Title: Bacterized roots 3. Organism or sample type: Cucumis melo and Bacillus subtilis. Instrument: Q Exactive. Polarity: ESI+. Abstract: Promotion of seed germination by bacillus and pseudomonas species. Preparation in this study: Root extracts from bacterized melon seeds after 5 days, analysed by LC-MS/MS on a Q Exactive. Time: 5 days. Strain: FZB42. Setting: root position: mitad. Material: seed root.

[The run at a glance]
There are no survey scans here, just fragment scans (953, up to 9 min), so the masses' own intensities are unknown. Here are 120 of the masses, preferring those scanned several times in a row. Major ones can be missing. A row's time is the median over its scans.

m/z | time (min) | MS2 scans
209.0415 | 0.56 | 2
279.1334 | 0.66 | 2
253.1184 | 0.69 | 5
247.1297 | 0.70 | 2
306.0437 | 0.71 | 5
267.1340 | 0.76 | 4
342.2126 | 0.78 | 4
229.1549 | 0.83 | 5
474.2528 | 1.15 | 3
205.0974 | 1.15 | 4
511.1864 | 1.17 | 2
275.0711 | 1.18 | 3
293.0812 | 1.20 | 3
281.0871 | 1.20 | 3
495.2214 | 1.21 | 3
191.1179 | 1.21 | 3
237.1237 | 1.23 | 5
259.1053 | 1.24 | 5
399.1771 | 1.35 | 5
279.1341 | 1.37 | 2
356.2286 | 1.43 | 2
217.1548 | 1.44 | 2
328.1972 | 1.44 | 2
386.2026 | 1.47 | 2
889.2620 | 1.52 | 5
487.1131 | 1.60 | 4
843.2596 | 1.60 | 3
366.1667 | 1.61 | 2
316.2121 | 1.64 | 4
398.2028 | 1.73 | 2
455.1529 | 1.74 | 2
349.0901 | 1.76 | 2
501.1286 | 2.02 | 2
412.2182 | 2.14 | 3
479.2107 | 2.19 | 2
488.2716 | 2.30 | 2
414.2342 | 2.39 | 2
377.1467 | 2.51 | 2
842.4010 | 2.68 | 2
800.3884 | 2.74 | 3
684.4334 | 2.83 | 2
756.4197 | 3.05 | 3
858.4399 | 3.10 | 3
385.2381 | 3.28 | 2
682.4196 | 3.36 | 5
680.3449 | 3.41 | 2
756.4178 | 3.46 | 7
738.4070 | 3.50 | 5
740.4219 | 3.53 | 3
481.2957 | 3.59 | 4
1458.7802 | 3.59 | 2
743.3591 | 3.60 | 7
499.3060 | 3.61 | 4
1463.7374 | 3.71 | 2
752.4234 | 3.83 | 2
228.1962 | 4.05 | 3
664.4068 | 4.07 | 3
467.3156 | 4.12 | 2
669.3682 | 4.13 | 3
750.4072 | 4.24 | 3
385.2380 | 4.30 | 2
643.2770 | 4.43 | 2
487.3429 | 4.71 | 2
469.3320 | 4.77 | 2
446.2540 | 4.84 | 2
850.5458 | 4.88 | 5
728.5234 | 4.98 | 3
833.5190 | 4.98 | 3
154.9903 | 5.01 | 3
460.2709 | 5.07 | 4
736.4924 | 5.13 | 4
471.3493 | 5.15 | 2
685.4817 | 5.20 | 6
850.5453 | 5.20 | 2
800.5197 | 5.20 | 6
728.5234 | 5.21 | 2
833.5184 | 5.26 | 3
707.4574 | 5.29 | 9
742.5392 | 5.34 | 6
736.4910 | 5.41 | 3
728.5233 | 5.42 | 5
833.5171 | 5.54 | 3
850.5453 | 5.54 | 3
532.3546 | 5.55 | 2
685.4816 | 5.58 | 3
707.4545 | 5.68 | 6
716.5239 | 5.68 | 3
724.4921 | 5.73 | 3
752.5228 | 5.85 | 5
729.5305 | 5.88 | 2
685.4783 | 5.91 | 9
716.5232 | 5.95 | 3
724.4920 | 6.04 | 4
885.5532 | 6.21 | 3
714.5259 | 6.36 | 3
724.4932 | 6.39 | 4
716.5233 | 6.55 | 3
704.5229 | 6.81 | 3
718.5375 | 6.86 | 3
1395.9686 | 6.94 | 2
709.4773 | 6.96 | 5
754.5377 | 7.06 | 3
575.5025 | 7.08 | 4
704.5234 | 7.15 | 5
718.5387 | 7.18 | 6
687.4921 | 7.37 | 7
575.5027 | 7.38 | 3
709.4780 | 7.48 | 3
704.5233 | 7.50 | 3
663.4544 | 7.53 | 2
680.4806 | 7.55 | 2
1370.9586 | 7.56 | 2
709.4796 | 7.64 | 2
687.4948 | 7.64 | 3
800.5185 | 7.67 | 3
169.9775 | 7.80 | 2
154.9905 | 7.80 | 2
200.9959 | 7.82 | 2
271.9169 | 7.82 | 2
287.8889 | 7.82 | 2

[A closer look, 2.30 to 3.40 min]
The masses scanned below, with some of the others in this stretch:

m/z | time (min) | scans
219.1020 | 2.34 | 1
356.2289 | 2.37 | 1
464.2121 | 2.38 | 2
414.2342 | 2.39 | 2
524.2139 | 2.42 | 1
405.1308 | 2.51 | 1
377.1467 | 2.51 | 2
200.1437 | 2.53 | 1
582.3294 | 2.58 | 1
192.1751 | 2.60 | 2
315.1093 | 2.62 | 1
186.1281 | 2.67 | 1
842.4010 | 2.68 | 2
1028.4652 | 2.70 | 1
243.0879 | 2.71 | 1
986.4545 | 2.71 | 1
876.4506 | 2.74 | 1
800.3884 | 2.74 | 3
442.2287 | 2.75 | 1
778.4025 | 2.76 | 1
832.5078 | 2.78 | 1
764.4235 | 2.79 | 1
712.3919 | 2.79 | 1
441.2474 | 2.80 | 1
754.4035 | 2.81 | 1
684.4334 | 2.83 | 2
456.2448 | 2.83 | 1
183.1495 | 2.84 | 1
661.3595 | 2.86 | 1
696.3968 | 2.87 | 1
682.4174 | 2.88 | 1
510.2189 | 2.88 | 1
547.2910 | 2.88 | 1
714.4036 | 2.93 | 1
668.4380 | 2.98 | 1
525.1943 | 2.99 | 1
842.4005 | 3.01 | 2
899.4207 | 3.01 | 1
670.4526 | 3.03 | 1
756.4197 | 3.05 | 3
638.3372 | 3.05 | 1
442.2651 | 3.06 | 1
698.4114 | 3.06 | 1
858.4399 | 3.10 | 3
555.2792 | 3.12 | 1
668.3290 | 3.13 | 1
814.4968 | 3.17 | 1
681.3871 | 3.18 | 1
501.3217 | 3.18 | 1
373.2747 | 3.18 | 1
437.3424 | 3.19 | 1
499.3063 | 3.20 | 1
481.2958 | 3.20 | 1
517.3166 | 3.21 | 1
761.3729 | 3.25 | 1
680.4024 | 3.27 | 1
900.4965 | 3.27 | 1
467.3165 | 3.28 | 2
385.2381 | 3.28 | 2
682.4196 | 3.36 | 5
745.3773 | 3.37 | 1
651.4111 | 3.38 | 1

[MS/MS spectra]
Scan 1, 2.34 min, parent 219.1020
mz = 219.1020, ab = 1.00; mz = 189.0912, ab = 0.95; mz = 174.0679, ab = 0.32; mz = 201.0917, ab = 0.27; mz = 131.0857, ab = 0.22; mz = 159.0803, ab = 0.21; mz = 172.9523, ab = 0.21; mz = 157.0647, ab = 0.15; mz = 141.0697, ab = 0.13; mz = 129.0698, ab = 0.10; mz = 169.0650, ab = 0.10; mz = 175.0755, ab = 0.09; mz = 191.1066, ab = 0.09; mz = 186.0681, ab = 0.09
Ion formula C13H15O3+; adduct and structure open. Estimated probability 1.00.
Fragment ions:
129.0698 = C10H9+ (loss of C3H6O3)
131.0857 = C10H11+ (loss of C3H4O3)
141.0697 = C11H9+ (loss of C2H6O3)
157.0647 = C11H9O+ (loss of C2H6O2)
159.0803 = C11H11O+ (loss of C2H4O2)
169.0650 = C12H9O+
174.0679 = C11H10O2+•
175.0755 = C11H11O2+ (loss of C2H4O)
189.0912 = C12H13O2+ (loss of CH2O)
191.1066 = C12H15O2+ (loss of CO)
201.0917 = C13H13O2+ (loss of H2O)
219.1020 = C13H15O3+ (precursor)

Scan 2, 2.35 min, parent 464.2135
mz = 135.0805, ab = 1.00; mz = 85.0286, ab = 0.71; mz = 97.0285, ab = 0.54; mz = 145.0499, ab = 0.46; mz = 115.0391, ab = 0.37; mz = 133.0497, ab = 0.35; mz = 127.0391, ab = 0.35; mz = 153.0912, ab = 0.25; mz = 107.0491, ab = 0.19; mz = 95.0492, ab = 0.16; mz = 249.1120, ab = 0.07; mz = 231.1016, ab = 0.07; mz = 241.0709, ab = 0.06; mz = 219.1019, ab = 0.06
Ion C20H34NO11+, likely [M+NH4]+ of C20H30O11; structure open. Estimated probability 0.99.
Fragment ions:
85.0286 = C4H5O2+
95.0492 = C6H7O+
97.0285 = C5H5O2+
107.0491 = C7H7O+
115.0391 = C5H7O3+
127.0391 = C6H7O3+
133.0497 = C5H9O4+
135.0805 = C9H11O+
145.0499 = C6H9O4+
153.0912 = C9H13O2+
219.1019 = C13H15O3+
231.1016 = C14H15O3+
241.0709 = C11H13O6+
249.1120 = C14H17O4+

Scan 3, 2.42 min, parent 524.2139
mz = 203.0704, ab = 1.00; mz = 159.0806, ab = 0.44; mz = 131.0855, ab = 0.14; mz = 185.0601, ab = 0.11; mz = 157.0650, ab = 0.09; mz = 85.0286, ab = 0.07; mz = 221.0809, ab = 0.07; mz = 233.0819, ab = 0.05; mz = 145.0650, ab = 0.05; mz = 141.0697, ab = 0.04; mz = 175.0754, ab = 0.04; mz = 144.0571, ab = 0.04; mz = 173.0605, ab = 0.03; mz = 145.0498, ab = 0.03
Ion C25H34NO11+, likely [M+NH4]+ of C25H30O11; structure open. Estimated probability 0.99.
Fragment ions:
85.0286 = C4H5O2+
131.0855 = C10H11+
141.0697 = C11H9+
145.0650 = C10H9O+
157.0650 = C11H9O+
159.0806 = C11H11O+
185.0601 = C12H9O2+
203.0704 = C12H11O3+
221.0809 = C12H13O4+
233.0819 = C13H13O4+

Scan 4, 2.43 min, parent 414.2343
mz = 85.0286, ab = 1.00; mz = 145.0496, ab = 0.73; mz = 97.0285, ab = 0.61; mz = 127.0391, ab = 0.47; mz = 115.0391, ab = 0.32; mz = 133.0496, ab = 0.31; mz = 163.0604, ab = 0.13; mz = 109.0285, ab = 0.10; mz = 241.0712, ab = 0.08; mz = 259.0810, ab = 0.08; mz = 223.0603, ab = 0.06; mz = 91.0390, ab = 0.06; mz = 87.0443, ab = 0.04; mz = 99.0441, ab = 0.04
Ion C17H36NO10+, likely [M+NH4]+ of C17H32O10; structure open. Estimated probability 1.00. Likely class: Fatty Acyls.
Possible structures for C17H32O10 [M+NH4]+ (probability):
hexyl 6-O-pentopyranosylhexopyranoside, CCCCCCOC1OC(COC2OCC(O)C(O)C2O)C(O)C(O)C1O 42%
1-Hexanol arabinosylglucoside, CCCCCCOC1OC(COC2OC(CO)C(O)C2O)C(O)C(O)C1O 9%
other 49%
Fragment ions:
85.0286 = C4H5O2+
87.0443 = C4H7O2+
91.0390 = C3H7O3+
97.0285 = C5H5O2+
99.0441 = C5H7O2+
109.0285 = C6H5O2+
115.0391 = C5H7O3+
127.0391 = C6H7O3+
133.0496 = C5H9O4+
145.0496 = C6H9O4+
163.0604 = C6H11O5+
223.0603 = C11H11O5+

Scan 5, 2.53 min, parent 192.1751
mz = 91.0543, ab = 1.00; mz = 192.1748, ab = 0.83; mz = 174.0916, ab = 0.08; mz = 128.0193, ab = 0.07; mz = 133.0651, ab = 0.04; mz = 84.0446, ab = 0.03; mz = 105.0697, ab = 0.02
Ion formula C13H22N+; adduct and structure open. Estimated probability 1.00.
Fragment ions:
91.0543 = C7H7+
192.1748 = C13H22N+ (precursor)

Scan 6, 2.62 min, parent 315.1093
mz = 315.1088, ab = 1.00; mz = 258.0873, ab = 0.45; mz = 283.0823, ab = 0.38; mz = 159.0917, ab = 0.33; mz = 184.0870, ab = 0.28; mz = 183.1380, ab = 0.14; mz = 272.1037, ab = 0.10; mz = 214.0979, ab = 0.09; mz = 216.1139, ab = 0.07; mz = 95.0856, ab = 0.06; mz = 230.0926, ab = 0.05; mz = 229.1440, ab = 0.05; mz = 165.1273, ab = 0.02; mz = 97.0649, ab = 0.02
Ion C15H15N4O4+, likely [M+H]+ of C15H14N4O4; structure open. Estimated probability 0.95.
Fragment ions:
95.0856 = C7H11+
97.0649 = C6H9O+
159.0917 = C10H11N2+
184.0870 = C11H10N3+
214.0979 = C12H12N3O+
216.1139 = C12H14N3O+ (loss of C3HNO3)
230.0926 = C12H12N3O2+ (loss of C3H3NO2)
258.0873 = C13H12N3O3+ (loss of C2H3NO)
272.1037 = C14H14N3O3+ (loss of HNCO)
283.0823 = C14H11N4O3+ (loss of CH4O)
315.1088 = C15H15N4O4+ (precursor)

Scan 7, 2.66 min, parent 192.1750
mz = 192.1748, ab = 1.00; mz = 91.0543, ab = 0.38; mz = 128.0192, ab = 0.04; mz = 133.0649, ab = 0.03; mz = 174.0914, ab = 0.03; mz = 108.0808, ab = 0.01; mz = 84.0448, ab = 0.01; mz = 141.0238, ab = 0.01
Ion formula C13H22N+; adduct and structure open. Estimated probability 1.00.
Fragment ions:
91.0543 = C7H7+
192.1748 = C13H22N+ (precursor)

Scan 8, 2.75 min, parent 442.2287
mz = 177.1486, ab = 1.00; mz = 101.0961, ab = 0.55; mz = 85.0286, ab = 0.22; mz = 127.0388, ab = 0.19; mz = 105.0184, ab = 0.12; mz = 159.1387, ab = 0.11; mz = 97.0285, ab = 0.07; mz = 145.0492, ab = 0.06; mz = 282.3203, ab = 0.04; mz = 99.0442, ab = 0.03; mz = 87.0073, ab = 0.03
Ion C18H36NO11+, likely [M+NH4]+ of C18H32O11; structure open. Estimated probability 0.99.
Fragment ions:
85.0286 = C4H5O2+
97.0285 = C5H5O2+
101.0961 = C6H13O+
105.0184 = C3H5O4+
127.0388 = C6H7O3+
145.0492 = C6H9O4+
159.1387 = C9H19O2+
177.1486 = C9H21O3+

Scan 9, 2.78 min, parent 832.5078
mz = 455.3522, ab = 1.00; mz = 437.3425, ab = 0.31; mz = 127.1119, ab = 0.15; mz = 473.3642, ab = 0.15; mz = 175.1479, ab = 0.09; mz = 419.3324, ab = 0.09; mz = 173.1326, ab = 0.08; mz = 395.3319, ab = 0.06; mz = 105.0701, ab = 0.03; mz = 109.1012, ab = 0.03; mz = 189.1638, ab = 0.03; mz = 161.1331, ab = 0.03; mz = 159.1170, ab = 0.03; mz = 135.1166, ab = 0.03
Ion C42H74NO15+, likely [M+NH4]+ of C42H70O15; structure open. Estimated probability 0.96. Likely class: Steroids and steroid derivatives.
Fragment ions:
127.1119 = C8H15O+
173.1326 = C13H17+
175.1479 = C13H19+
395.3319 = C28H43O+
419.3324 = C30H43O+
437.3425 = C30H45O2+
455.3522 = C30H47O3+
473.3642 = C30H49O4+

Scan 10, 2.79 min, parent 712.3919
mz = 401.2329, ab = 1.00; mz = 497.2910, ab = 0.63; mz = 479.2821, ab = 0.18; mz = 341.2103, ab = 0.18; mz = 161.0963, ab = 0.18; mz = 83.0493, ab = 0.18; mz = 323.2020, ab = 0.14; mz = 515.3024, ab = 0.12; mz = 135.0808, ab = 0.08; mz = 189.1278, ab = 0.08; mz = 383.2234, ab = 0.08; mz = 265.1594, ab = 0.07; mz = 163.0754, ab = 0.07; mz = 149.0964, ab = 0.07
Ion C36H58NO13+, likely [M+NH4]+ of C36H54O13; structure open. Estimated probability 0.96.
Fragment ions:
83.0493 = C5H7O+
135.0808 = C9H11O+
149.0964 = C10H13O+
161.0963 = C11H13O+
163.0754 = C10H11O2+
189.1278 = C13H17O+
265.1594 = C19H21O+
323.2020 = C22H27O2+
341.2103 = C22H29O3+
383.2234 = C24H31O4+
401.2329 = C24H33O5+
515.3024 = C30H43O7+

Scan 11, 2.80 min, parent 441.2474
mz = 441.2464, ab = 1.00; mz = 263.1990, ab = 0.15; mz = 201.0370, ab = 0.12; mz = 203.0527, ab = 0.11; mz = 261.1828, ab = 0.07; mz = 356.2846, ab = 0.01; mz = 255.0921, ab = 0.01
Ion C21H38NaO8+, likely [M+Na]+ of C21H38O8; structure open. Estimated probability 0.99.
Fragment ions:
201.0370 = C6H10NaO6+
203.0527 = C6H12NaO6+
261.1828 = C15H26NaO2+
263.1990 = C15H28NaO2+
441.2464 = C21H38NaO8+ (precursor)

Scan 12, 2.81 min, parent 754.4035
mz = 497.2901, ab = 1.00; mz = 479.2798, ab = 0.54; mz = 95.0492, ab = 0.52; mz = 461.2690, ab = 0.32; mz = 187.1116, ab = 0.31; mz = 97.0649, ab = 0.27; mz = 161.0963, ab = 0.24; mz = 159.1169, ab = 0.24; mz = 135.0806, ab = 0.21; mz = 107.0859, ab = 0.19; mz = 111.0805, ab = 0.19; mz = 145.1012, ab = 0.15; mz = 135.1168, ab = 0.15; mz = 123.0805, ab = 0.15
Ion formula probably C38H60NO14+. Estimated probability 0.76.
Fragment ions:
95.0492 = C6H7O+
97.0649 = C6H9O+
107.0859 = C8H11+
111.0805 = C7H11O+
123.0805 = C8H11O+
135.0806 = C9H11O+
135.1168 = C10H15+
145.1012 = C11H13+
159.1169 = C12H15+
161.0963 = C11H13O+
187.1116 = C13H15O+
497.2901 = C30H41O6+

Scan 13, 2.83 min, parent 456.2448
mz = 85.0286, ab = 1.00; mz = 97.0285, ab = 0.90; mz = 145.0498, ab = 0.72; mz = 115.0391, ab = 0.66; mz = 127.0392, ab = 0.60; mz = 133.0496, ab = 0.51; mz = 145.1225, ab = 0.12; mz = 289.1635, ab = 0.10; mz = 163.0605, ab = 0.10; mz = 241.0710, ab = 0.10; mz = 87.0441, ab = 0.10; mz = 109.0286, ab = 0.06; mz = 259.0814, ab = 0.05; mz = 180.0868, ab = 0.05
Ion C19H38NO11+, likely [M+NH4]+ of C19H34O11; structure open. Estimated probability 0.99.
Fragment ions:
85.0286 = C4H5O2+
87.0441 = C4H7O2+
97.0285 = C5H5O2+
109.0286 = C6H5O2+
115.0391 = C5H7O3+
127.0392 = C6H7O3+
133.0496 = C5H9O4+
145.0498 = C6H9O4+
145.1225 = C8H17O2+
163.0605 = C6H11O5+
180.0868 = C6H14NO5+
241.0710 = C11H13O6+
289.1635 = C14H25O6+

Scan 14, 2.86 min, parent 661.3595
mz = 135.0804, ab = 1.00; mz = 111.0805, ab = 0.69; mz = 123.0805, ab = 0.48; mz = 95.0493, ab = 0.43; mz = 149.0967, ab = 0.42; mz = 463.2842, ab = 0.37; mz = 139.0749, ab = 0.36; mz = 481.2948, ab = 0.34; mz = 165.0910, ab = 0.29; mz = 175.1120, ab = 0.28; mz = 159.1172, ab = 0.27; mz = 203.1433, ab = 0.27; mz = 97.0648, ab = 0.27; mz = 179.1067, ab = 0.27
Ion formula C36H53O11+; adduct and structure open. Estimated probability 0.99. Likely class: Steroids and steroid derivatives.
Fragment ions:
95.0493 = C6H7O+
97.0648 = C6H9O+
111.0805 = C7H11O+
123.0805 = C8H11O+
135.0804 = C9H11O+
139.0749 = C8H11O2+
149.0967 = C10H13O+
159.1172 = C12H15+
165.0910 = C10H13O2+
175.1120 = C12H15O+
179.1067 = C11H15O2+
203.1433 = C14H19O+
463.2842 = C30H39O4+
481.2948 = C30H41O5+

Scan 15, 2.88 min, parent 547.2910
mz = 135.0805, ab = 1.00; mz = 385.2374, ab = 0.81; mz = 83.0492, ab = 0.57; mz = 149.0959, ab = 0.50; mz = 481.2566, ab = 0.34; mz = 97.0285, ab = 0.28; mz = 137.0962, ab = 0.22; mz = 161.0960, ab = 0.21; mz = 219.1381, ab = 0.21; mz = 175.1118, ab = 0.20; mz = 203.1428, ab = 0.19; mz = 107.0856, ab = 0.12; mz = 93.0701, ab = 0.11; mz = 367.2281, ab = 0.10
Ion formula C30H43O9+; adduct and structure open. Estimated probability 0.97. Likely class: Steroids and steroid derivatives.
Fragment ions:
83.0492 = C5H7O+
93.0701 = C7H9+
97.0285 = C5H5O2+
107.0856 = C8H11+
135.0805 = C9H11O+
137.0962 = C9H13O+
149.0959 = C10H13O+
161.0960 = C11H13O+
175.1118 = C12H15O+
203.1428 = C14H19O+
219.1381 = C14H19O2+
367.2281 = C24H31O3+
385.2374 = C24H33O4+
481.2566 = C29H37O6+

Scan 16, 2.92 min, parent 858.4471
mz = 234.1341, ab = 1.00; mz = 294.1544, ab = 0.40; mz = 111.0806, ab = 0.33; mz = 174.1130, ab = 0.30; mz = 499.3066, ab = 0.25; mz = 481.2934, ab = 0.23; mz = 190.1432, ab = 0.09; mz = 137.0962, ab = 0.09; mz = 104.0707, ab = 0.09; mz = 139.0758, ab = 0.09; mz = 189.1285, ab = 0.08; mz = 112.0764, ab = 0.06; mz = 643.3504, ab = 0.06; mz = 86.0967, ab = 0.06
Ion formula C42H68NO17+; adduct and structure open. Estimated probability 0.92.
Fragment ions:
86.0967 = C5H12N+
104.0707 = C4H10NO2+
111.0806 = C7H11O+
112.0764 = C6H10NO+
137.0962 = C9H13O+
139.0758 = C8H11O2+
174.1130 = C8H16NO3+
190.1432 = C9H20NO3+
234.1341 = C10H20NO5+
294.1544 = C12H24NO7+
481.2934 = C30H41O5+
499.3066 = C30H43O6+

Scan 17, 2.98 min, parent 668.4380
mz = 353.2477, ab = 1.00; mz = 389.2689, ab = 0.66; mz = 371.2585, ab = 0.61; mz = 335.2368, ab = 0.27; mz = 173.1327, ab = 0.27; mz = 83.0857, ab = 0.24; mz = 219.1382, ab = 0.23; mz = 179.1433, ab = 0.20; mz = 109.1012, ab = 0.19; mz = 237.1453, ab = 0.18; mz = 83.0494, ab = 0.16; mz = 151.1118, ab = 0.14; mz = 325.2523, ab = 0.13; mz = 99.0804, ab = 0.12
Ion C36H62NO10+, likely [M+NH4]+ of C36H58O10; structure open. Estimated probability 0.90.
Fragment ions:
83.0494 = C5H7O+
83.0857 = C6H11+
99.0804 = C6H11O+
109.1012 = C8H13+
151.1118 = C10H15O+
173.1327 = C13H17+
179.1433 = C12H19O+
219.1382 = C14H19O2+
325.2523 = C23H33O+
335.2368 = C24H31O+
353.2477 = C24H33O2+
371.2585 = C24H35O3+
389.2689 = C24H37O4+

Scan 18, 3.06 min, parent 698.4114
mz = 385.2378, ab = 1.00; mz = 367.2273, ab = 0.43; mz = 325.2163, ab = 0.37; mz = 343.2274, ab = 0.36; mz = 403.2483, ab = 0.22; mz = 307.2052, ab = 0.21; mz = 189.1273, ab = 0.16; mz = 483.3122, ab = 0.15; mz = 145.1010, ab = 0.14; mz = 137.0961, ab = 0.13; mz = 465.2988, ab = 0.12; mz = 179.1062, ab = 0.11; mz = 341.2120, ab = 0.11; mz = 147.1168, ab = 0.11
Ion C36H60NO12+, likely [M+NH4]+ of C36H56O12; structure open. Estimated probability 1.00. Likely class: Steroids and steroid derivatives.
Possible structures for C36H56O12 [M+NH4]+ (probability):
CC(C)(O)C=CC(O)C(C)(O)C1C(O)CC2(C)C3CC=C4C(CC(OC5OC(CO)C(O)C(O)C5O)C(=O)C4(C)C)C3(C)C(=O)CC12C (in silico) 11%
CC1(C)C(=O)C(OC2OC(CO)C(O)C(O)C2O)CC2C1=CCC1C2(C)C(=O)CC2(C)C(C3(C)OC(C(C)(C)O)CC3O)C(O)CC12C 6%
CC(=CC1CC(C)(O)C2C(CC3(C)C4C(O)C=C5C(CC(OC6OC(CO)C(O)C(O)C6O)C(O)C5(C)C)C4(C)C(=O)CC23C)O1)CO 4%
other 79%
Fragment ions:
137.0961 = C9H13O+
145.1010 = C11H13+
147.1168 = C11H15+
179.1062 = C11H15O2+
189.1273 = C13H17O+
307.2052 = C22H27O+
325.2163 = C22H29O2+
341.2120 = C22H29O3+
343.2274 = C22H31O3+
367.2273 = C24H31O3+
385.2378 = C24H33O4+
403.2483 = C24H35O5+

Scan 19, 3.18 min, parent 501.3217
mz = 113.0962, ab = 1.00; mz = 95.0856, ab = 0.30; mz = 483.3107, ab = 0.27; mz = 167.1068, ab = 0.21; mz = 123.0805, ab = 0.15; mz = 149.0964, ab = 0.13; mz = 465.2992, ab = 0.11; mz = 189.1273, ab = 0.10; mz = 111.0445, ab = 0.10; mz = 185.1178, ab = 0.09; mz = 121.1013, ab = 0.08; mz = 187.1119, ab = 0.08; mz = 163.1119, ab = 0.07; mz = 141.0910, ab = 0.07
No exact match. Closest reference: Cucurbitacin IIb, CC(C)(O)CCC(=O)C(C)(O)C1C(O)CC2(C)C3CC=C4C(CC(O)C(O)C4(C)C)C3(C)C(=O)CC12C ([M+H-H2O]+ 503.3367), shifted by -2.0157 (-H2). Ion formula C30H45O6+. Treat the relationship as a lead only.
Fragment ions:
95.0856 = C7H11+
111.0445 = C6H7O2+
113.0962 = C7H13O+
121.1013 = C9H13+
123.0805 = C8H11O+
141.0910 = C8H13O2+
149.0964 = C10H13O+
163.1119 = C11H15O+
167.1068 = C10H15O2+
185.1178 = C10H17O3+
187.1119 = C13H15O+
189.1273 = C13H17O+
465.2992 = C30H41O4+ (loss of 2 H2O)
483.3107 = C30H43O5+ (loss of H2O)

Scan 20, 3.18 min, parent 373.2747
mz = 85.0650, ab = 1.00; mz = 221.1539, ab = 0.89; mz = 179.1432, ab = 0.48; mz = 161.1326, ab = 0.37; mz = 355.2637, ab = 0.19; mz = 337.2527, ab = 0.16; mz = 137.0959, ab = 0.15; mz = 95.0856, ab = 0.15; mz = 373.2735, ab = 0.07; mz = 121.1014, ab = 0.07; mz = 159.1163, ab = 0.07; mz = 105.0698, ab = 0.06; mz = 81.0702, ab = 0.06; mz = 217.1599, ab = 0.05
Ion formula C24H37O3+; adduct and structure open. Estimated probability 0.99. Likely class: Steroids and steroid derivatives.
Fragment ions:
81.0702 = C6H9+
85.0650 = C5H9O+
95.0856 = C7H11+
105.0698 = C8H9+
121.1014 = C9H13+
137.0959 = C9H13O+
159.1163 = C12H15+
161.1326 = C12H17+
179.1432 = C12H19O+
221.1539 = C14H21O2+
337.2527 = C24H33O+ (loss of 2 H2O)
355.2637 = C24H35O2+ (loss of H2O)
373.2735 = C24H37O3+ (precursor)

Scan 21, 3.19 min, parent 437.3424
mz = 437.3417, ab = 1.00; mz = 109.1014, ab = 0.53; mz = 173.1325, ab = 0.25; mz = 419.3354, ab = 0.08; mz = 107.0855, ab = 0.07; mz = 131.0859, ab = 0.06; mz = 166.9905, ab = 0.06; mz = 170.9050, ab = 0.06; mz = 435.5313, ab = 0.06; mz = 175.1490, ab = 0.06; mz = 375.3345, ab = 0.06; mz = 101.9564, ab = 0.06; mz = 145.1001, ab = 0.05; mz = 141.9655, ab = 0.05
Ion formula C30H45O2+; adduct and structure open. Estimated probability 0.96.
Fragment ions:
107.0855 = C8H11+
109.1014 = C8H13+
131.0859 = C10H11+
173.1325 = C13H17+
175.1490 = C13H19+
437.3417 = C30H45O2+ (precursor)

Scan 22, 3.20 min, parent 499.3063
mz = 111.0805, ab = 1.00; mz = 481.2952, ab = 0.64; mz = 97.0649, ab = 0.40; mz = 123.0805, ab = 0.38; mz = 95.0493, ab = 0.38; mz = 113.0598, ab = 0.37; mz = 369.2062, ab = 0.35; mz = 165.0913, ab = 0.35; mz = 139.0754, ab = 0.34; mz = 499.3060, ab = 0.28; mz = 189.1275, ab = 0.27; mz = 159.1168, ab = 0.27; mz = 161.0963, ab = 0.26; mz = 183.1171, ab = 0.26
Ion formula C30H43O6+; adduct and structure open. Estimated probability 1.00. Likely class: Steroids and steroid derivatives.
Fragment ions:
95.0493 = C6H7O+
97.0649 = C6H9O+
111.0805 = C7H11O+
113.0598 = C6H9O2+
123.0805 = C8H11O+
139.0754 = C8H11O2+
159.1168 = C12H15+
161.0963 = C11H13O+
165.0913 = C10H13O2+
183.1171 = C14H15+
189.1275 = C13H17O+
369.2062 = C23H29O4+
481.2952 = C30H41O5+ (loss of H2O)
499.3060 = C30H43O6+ (precursor)

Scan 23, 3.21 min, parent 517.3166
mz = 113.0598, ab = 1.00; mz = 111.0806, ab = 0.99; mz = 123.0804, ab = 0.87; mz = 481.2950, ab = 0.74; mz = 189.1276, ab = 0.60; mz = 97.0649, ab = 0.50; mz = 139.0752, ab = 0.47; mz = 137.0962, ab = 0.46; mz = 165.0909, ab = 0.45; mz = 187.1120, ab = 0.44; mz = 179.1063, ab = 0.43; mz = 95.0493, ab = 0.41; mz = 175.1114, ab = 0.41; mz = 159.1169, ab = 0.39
Ion C30H45O7+, likely [M+H]+ of C30H44O7; structure open. Estimated probability 0.76. Likely class: Steroids and steroid derivatives.
Possible structures for C30H44O7 [M+H]+ (probability):
Cucurbitacin D, CC(C)(O)C=CC(=O)C(C)(O)C1C(O)CC2(C)C3CC=C4C(CC(O)C(=O)C4(C)C)C3(C)C(=O)CC12C 14%
other 86%
Fragment ions:
95.0493 = C6H7O+
97.0649 = C6H9O+
111.0806 = C7H11O+
113.0598 = C6H9O2+
123.0804 = C8H11O+
137.0962 = C9H13O+
139.0752 = C8H11O2+
159.1169 = C12H15+
165.0909 = C10H13O2+
175.1114 = C12H15O+
179.1063 = C11H15O2+
187.1120 = C13H15O+
189.1276 = C13H17O+
481.2950 = C30H41O5+ (loss of 2 H2O)

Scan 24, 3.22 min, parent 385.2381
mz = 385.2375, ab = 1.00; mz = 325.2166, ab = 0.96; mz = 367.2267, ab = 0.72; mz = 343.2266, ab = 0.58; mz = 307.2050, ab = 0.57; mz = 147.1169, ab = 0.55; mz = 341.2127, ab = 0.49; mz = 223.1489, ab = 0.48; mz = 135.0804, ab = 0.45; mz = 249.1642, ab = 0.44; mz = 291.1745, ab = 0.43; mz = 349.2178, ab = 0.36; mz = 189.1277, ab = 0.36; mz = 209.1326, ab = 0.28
Ion formula C24H33O4+; adduct and structure open. Possibly formed in the source. Estimated probability 1.00.
Fragment ions:
135.0804 = C9H11O+
147.1169 = C11H15+
189.1277 = C13H17O+
209.1326 = C16H17+
223.1489 = C17H19+
249.1642 = C19H21+
291.1745 = C21H23O+
307.2050 = C22H27O+ (loss of C2H6O3)
325.2166 = C22H29O2+ (loss of C2H4O2)
341.2127 = C22H29O3+ (loss of C2H4O)
343.2266 = C22H31O3+ (loss of C2H2O)
349.2178 = C24H29O2+ (loss of 2 H2O)
367.2267 = C24H31O3+ (loss of H2O)
385.2375 = C24H33O4+ (precursor)

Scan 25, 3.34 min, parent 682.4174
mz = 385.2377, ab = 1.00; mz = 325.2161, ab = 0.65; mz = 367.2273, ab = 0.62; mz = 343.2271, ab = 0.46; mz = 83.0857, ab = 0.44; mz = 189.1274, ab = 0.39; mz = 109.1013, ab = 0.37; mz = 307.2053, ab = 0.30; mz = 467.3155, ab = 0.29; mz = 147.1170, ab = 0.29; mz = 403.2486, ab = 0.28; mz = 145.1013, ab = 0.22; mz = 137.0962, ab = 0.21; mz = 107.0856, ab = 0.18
Ion C36H60NO11+, likely [M+NH4]+ of C36H56O11; structure open. Estimated probability 0.99.
Fragment ions:
83.0857 = C6H11+
107.0856 = C8H11+
109.1013 = C8H13+
137.0962 = C9H13O+
145.1013 = C11H13+
147.1170 = C11H15+
189.1274 = C13H17O+
307.2053 = C22H27O+
325.2161 = C22H29O2+
343.2271 = C22H31O3+
367.2273 = C24H31O3+
385.2377 = C24H33O4+
403.2486 = C24H35O5+

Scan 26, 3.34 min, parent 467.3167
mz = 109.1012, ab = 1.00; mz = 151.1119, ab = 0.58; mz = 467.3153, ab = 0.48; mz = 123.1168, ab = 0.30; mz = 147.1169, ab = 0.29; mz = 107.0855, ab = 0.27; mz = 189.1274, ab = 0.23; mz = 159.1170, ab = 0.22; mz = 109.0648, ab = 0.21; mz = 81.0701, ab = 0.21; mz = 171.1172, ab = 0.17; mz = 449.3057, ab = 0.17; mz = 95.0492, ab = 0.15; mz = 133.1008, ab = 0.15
Ion formula C30H43O4+; adduct and structure open. Estimated probability 0.97.
Fragment ions:
81.0701 = C6H9+
95.0492 = C6H7O+
107.0855 = C8H11+
109.0648 = C7H9O+
109.1012 = C8H13+
123.1168 = C9H15+
133.1008 = C10H13+
147.1169 = C11H15+
151.1119 = C10H15O+
159.1170 = C12H15+
171.1172 = C13H15+
189.1274 = C13H17O+
449.3057 = C30H41O3+ (loss of H2O)
467.3153 = C30H43O4+ (precursor)

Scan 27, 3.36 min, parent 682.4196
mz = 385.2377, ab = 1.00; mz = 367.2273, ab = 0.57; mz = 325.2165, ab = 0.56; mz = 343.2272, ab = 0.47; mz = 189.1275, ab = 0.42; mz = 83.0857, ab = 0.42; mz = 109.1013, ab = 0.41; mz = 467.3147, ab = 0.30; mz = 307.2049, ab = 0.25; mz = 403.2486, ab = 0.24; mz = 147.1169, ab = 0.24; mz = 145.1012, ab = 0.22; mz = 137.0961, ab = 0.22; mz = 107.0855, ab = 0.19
Ion C36H60NO11+, likely [M+NH4]+ of C36H56O11; structure open. Estimated probability 0.99.
Fragment ions:
83.0857 = C6H11+
107.0855 = C8H11+
109.1013 = C8H13+
137.0961 = C9H13O+
145.1012 = C11H13+
147.1169 = C11H15+
189.1275 = C13H17O+
307.2049 = C22H27O+
325.2165 = C22H29O2+
343.2272 = C22H31O3+
367.2273 = C24H31O3+
385.2377 = C24H33O4+
403.2486 = C24H35O5+

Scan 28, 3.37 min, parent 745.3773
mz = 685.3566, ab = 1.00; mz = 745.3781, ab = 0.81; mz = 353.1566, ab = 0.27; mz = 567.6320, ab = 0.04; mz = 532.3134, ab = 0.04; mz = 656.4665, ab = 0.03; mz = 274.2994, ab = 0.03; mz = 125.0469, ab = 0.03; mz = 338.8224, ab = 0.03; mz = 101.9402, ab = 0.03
Ion formula C38H58NaO13+; adduct and structure open. Estimated probability 0.92.
Possible structures for C38H58O13 [M+Na]+ (probability):
Arvenin II, CC(=O)OC(C)(C)CCC(=O)C(C)(O)C1C(O)CC2(C)C3CC=C4C(CC(OC5OC(CO)C(O)C(O)C5O)C(=O)C4(C)C)C3(C)C(=O)CC12C 17%
CC(=O)OC(C)(C)C=CC(=O)C(C)(O)C1C(O)CC2(C)C3CC=C4C(CC(OC5OC(CO)C(O)C(O)C5O)C(O)C4(C)C)C3(C)C(=O)CC12C 12%
other 71%
Fragment ions:
353.1566 = C16H26NaO7+
685.3566 = C36H54NaO11+ (loss of C2H4O2)
745.3781 = C38H58NaO13+ (precursor)

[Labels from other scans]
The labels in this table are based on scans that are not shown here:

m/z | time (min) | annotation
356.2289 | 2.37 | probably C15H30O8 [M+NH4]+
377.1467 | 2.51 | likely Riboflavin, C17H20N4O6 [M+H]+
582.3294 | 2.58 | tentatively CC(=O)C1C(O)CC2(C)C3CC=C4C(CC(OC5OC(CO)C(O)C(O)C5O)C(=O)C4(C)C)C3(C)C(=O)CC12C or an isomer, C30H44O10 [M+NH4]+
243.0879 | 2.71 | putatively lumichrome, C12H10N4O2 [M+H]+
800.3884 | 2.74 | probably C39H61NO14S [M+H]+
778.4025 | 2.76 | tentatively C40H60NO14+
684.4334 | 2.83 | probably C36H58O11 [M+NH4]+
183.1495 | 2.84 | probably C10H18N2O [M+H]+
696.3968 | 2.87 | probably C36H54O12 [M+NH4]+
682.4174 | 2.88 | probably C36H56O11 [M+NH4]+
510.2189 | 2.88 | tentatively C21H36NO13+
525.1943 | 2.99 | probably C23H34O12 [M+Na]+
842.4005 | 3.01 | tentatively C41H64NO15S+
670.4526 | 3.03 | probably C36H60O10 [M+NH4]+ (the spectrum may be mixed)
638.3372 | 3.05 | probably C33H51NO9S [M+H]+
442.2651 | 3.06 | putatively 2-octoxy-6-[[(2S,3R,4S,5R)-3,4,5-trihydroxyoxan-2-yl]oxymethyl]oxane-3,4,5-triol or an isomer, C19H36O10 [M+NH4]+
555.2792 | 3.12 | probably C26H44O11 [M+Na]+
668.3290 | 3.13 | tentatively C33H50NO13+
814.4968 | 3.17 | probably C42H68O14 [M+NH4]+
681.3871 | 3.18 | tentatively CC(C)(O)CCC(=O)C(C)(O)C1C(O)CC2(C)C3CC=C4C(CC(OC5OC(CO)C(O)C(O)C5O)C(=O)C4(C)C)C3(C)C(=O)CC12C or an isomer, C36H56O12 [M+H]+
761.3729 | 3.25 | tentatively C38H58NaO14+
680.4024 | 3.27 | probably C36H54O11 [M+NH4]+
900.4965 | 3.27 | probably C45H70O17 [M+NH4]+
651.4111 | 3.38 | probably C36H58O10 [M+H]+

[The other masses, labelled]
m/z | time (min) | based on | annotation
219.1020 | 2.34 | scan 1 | C13H15O3+
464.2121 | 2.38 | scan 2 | probably C20H30O11 [M+NH4]+
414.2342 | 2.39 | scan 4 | probably C17H32O10 [M+NH4]+
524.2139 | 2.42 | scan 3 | probably C25H30O11 [M+NH4]+
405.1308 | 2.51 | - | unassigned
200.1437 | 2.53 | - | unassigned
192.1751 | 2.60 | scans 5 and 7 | C13H22N+
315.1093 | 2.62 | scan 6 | probably C15H14N4O4 [M+H]+
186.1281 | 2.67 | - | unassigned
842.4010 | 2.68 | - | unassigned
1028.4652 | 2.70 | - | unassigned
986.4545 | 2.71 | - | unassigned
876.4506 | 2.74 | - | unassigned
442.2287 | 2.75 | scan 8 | probably C18H32O11 [M+NH4]+
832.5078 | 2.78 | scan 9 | probably C42H70O15 [M+NH4]+
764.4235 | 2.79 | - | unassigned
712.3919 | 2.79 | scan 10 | probably C36H54O13 [M+NH4]+
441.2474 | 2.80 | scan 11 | probably C21H38O8 [M+Na]+
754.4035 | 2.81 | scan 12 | tentatively C38H60NO14+
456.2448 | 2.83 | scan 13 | probably C19H34O11 [M+NH4]+
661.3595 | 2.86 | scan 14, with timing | probably [M+H-H2O]+ of the molecule that gives 696.3968 (C36H54O12)
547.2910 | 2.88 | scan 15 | C30H43O9+
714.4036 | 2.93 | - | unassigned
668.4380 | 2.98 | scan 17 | probably C36H58O10 [M+NH4]+
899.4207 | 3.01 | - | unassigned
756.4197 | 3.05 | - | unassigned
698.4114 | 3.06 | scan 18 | probably C36H56O12 [M+NH4]+
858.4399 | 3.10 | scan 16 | C42H68NO17+
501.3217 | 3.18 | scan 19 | C30H45O6+
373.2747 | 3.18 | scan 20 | C24H37O3+
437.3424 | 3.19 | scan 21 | C30H45O2+
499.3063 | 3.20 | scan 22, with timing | probably [M+H-H2O]+ of the molecule that gives 517.3166 (C30H44O7)
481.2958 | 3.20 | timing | probably [M+H-2H2O]+ of the molecule that gives 517.3166 (C30H44O7)
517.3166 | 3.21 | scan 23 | probably C30H44O7 [M+H]+
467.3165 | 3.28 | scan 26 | C30H43O4+
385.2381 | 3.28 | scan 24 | C24H33O4+
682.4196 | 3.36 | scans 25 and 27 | probably C36H56O11 [M+NH4]+
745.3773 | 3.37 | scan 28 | C38H58NaO13+

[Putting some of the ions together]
- At 2.87 min, 2 masses probably come from one molecule, C36H54O12: 696.3968 [M+NH4]+ and 661.3595 [M+H-H2O]+.
- At 3.21 min, 3 masses probably come from one molecule, C30H44O7: 517.3166 [M+H]+, 499.3063 [M+H-H2O]+ and 481.2958 [M+H-2H2O]+.